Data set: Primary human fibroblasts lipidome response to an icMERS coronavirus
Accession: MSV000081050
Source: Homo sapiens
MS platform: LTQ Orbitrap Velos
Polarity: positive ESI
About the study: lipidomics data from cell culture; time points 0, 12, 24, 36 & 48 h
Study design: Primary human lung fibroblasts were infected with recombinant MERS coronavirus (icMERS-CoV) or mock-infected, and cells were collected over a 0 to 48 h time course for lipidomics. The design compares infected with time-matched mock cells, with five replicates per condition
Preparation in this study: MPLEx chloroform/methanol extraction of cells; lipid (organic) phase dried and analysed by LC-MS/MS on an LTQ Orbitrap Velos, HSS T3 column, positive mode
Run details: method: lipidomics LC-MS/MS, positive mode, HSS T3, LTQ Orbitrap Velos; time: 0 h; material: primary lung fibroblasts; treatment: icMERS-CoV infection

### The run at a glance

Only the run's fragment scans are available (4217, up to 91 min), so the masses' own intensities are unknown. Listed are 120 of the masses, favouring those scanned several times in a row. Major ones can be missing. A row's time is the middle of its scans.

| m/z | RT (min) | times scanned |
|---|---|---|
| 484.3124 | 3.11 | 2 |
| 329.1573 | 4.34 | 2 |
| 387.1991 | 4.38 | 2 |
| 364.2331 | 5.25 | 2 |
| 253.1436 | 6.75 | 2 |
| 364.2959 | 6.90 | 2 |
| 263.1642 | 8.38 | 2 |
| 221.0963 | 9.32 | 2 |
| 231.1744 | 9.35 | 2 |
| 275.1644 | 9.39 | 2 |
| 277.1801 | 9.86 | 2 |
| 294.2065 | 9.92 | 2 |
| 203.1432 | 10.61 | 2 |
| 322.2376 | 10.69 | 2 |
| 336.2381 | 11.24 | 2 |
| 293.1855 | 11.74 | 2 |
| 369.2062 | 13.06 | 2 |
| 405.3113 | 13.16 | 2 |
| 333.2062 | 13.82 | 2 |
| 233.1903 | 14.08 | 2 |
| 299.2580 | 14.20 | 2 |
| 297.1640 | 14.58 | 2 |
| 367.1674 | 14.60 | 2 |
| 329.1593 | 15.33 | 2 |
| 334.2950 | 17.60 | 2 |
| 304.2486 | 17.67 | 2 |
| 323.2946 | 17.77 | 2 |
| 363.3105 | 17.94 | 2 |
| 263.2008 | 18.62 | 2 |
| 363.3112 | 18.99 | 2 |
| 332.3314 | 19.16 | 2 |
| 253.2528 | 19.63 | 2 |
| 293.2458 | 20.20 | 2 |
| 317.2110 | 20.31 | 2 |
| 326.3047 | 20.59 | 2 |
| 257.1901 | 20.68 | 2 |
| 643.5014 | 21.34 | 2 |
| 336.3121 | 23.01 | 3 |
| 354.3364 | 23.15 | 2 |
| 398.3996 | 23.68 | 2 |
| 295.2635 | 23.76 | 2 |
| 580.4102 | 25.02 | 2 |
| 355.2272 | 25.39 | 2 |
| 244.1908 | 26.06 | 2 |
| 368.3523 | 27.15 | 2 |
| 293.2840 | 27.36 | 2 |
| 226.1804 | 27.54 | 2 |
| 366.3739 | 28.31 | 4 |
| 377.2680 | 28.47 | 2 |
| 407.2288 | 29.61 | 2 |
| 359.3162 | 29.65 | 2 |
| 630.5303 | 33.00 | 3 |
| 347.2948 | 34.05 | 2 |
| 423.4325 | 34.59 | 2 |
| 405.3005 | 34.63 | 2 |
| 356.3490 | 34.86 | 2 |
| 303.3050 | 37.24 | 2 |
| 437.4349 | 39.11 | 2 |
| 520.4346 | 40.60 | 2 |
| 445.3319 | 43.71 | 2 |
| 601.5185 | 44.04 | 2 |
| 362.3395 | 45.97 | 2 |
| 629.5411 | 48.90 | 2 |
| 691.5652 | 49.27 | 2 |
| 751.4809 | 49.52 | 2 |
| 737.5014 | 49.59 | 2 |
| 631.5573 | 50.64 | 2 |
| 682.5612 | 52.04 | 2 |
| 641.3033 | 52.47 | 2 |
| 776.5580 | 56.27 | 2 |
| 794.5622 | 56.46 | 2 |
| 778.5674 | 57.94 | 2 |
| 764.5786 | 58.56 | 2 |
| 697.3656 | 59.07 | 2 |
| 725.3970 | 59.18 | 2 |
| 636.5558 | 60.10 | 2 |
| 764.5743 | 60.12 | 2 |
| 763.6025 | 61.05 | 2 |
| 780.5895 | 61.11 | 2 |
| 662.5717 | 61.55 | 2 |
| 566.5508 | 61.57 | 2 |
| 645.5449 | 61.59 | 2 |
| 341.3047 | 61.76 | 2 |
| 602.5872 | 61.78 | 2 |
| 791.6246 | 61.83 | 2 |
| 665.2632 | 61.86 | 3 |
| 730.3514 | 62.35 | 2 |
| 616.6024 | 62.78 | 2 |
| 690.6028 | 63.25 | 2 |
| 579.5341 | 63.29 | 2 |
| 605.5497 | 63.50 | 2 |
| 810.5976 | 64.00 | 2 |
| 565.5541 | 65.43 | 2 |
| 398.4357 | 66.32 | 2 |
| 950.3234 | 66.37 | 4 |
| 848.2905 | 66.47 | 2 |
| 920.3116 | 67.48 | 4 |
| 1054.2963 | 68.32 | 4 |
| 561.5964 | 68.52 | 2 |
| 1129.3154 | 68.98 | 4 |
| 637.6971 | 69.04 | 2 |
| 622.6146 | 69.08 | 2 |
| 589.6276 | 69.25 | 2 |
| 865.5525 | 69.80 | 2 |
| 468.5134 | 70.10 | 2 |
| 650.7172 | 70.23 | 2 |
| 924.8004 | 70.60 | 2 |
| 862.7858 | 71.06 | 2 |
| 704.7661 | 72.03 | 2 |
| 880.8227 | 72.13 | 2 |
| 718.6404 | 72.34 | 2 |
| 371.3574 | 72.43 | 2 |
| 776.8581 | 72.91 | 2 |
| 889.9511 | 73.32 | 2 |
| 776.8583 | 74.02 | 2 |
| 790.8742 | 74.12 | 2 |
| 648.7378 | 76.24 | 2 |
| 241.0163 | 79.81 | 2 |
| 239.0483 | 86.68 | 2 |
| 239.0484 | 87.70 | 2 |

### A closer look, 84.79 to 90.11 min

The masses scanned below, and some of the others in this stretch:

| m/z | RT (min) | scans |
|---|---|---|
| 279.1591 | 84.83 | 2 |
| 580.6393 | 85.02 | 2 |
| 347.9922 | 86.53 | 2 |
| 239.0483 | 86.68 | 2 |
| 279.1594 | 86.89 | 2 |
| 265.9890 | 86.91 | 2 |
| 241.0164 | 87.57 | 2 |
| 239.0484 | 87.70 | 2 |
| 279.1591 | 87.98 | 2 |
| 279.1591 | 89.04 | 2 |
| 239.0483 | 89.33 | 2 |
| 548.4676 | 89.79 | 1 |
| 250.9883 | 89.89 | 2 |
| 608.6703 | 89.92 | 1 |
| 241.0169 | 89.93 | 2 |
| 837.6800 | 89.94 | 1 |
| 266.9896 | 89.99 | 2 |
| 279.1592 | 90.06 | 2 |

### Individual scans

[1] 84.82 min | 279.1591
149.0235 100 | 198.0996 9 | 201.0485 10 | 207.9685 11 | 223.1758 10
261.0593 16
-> Likely formula C16H22O4 ([M+H]+, ion C16H23O4+). (p = 0.93). Likely class: Benzene and substituted derivatives.
Peak assignments:
  149.0235 C8H5O3+

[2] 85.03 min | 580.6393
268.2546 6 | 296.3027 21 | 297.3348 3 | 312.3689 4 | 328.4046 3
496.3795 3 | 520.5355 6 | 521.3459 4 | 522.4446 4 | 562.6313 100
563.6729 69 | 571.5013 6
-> Best ion formula, uncertain: C39H82NO+.

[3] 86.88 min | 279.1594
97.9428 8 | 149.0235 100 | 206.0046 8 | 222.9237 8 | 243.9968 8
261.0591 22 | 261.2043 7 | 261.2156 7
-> Likely formula C16H22O4 ([M+H]+, ion C16H23O4+). (p = 0.91). Likely class: Benzene and substituted derivatives.
Chance of each structure for C16H22O4 [M+H]+:
  Octyl hydrogen phthalate, CCCCCCCCOC(=O)c1ccccc1C(=O)O (0.21)
  Diisobutyl phthalate, CC(C)COC(=O)c1ccccc1C(=O)OCC(C)C (0.06)
  Dibutyl phthalate, CCCCOC(=O)c1ccccc1C(=O)OCCCC (0.05)
  not listed (0.68)
Peak assignments:
  149.0235 C8H5O3+

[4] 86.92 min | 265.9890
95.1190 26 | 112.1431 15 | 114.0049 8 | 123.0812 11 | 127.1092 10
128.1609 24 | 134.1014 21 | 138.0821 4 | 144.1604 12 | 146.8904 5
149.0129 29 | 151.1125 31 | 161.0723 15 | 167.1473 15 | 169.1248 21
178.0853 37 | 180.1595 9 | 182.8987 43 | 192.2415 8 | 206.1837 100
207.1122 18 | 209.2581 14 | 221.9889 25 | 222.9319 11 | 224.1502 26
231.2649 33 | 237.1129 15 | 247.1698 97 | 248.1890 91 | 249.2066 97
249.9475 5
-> Reads as inorganic or metal-containing ion. This scan alone may not settle the call. (p = 0.78)

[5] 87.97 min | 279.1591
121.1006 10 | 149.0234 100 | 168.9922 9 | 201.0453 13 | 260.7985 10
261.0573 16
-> Likely formula C16H22O4 ([M+H]+, ion C16H23O4+). (p = 0.96).
Peak assignments:
  149.0234 C8H5O3+
  121.1006 C9H13+

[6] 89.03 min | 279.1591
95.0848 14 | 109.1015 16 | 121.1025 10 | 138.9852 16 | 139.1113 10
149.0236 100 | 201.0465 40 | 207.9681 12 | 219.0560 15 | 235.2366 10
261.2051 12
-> Likely formula C16H22O4 ([M+H]+, ion C16H23O4+). (p = 0.96).
Chance of each structure for C16H22O4 [M+H]+:
  Dibutyl phthalate, CCCCOC(=O)c1ccccc1C(=O)OCCCC (0.35)
  Diisobutyl phthalate, CC(C)COC(=O)c1ccccc1C(=O)OCC(C)C (0.04)
  Octyl hydrogen phthalate, CCCCCCCCOC(=O)c1ccccc1C(=O)O (0.04)
  not listed (0.57)
Peak assignments:
  149.0236 C8H5O3+
  139.1113 C9H15O+
  109.1015 C8H13+
  95.0848 C7H11+

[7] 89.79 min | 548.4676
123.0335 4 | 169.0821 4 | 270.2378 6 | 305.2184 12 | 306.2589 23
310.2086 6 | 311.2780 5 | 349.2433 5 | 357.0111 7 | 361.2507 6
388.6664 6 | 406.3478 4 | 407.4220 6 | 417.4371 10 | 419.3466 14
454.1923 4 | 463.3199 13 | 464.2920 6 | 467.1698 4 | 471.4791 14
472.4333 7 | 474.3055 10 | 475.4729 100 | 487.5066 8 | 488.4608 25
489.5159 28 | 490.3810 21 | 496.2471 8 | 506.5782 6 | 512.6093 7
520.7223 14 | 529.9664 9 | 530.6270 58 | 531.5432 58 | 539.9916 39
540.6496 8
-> Best ion formula, uncertain: C34H62NO4+. Some main peaks are unassigned, so the spectrum may be mixed.

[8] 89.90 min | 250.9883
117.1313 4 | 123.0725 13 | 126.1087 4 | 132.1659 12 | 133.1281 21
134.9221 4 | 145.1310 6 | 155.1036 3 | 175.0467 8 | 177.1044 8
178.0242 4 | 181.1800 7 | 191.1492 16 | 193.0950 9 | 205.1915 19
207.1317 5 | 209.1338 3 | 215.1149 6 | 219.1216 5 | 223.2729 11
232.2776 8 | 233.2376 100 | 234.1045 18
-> Reads as inorganic or metal-containing ion. This scan alone may not settle the call. (p = 0.78)

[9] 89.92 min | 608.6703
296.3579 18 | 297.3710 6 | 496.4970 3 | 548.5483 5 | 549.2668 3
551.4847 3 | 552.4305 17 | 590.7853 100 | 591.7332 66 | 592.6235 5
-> Reads as inorganic or metal-containing ion. (p = 0.80)

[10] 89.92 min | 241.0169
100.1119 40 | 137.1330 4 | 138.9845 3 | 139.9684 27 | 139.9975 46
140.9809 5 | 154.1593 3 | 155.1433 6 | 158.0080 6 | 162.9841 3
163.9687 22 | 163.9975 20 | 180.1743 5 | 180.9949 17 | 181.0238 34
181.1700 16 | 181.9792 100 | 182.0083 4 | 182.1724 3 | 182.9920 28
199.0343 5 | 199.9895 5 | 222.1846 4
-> Probably not a sample metabolite as such: calcium adduct ion, CaC4H13N2O5S+. (p = 0.69)

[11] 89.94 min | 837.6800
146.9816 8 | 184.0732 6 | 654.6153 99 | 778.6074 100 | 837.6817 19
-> Likely the lipid SM 42:1;O2 (C47H95N2O6P, [M+Na]+). (p = 0.80).
Peak assignments:
  837.6817 precursor
  778.6074 C44H86NNaO6P+ loss of C3H9N
  146.9816 C2H5NaO4P+

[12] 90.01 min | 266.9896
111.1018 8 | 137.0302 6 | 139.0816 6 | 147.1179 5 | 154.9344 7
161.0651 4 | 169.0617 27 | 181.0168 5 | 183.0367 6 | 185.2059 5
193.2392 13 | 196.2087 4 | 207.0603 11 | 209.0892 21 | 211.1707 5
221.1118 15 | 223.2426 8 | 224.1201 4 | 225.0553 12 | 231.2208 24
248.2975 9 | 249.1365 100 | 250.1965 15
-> Reads as inorganic or metal-containing ion. This scan alone may not settle the call. (p = 0.78)

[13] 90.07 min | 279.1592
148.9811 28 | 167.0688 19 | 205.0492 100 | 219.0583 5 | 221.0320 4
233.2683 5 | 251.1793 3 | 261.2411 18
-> The ion is C16H23O4+. This scan alone may not settle the call. Some main peaks are unassigned, so the spectrum may be mixed.

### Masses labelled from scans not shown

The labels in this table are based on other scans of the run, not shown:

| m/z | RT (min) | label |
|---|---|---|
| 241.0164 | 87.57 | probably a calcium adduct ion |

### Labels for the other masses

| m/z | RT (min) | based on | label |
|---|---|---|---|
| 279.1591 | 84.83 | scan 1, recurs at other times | probably C16H22O4 [M+H]+ (perhaps background, or a peak's tail) |
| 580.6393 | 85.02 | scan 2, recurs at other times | tentatively C39H82NO+ (perhaps background, or a peak's tail) |
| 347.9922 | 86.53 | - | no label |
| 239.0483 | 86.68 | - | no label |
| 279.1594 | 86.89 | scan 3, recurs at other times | probably C16H22O4 [M+H]+ (perhaps background, or a peak's tail) |
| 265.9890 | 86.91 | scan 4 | probably an inorganic or metal-containing ion |
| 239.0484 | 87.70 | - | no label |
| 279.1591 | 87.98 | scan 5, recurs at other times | probably C16H22O4 [M+H]+ (perhaps background, or a peak's tail) |
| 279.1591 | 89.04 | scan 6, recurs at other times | probably C16H22O4 [M+H]+ (perhaps background, or a peak's tail) |
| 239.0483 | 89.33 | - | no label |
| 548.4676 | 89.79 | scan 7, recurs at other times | tentatively C34H62NO4+ (the spectrum may be mixed) (perhaps background, or a peak's tail) |
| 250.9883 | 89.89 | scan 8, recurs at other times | probably an inorganic or metal-containing ion (perhaps background, or a peak's tail) |
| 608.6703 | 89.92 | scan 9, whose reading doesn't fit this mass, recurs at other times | no label (perhaps background, or a peak's tail) |
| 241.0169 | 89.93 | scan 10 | probably a calcium adduct ion |
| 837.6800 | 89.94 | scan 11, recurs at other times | likely SM 42:1;O2, C47H95N2O6P [M+Na]+ (perhaps background, or a peak's tail) |
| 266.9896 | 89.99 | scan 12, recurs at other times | probably an inorganic or metal-containing ion (perhaps background, or a peak's tail) |
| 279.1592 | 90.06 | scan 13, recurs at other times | probably C16H23O4+ (the spectrum may be mixed) (perhaps background, or a peak's tail) |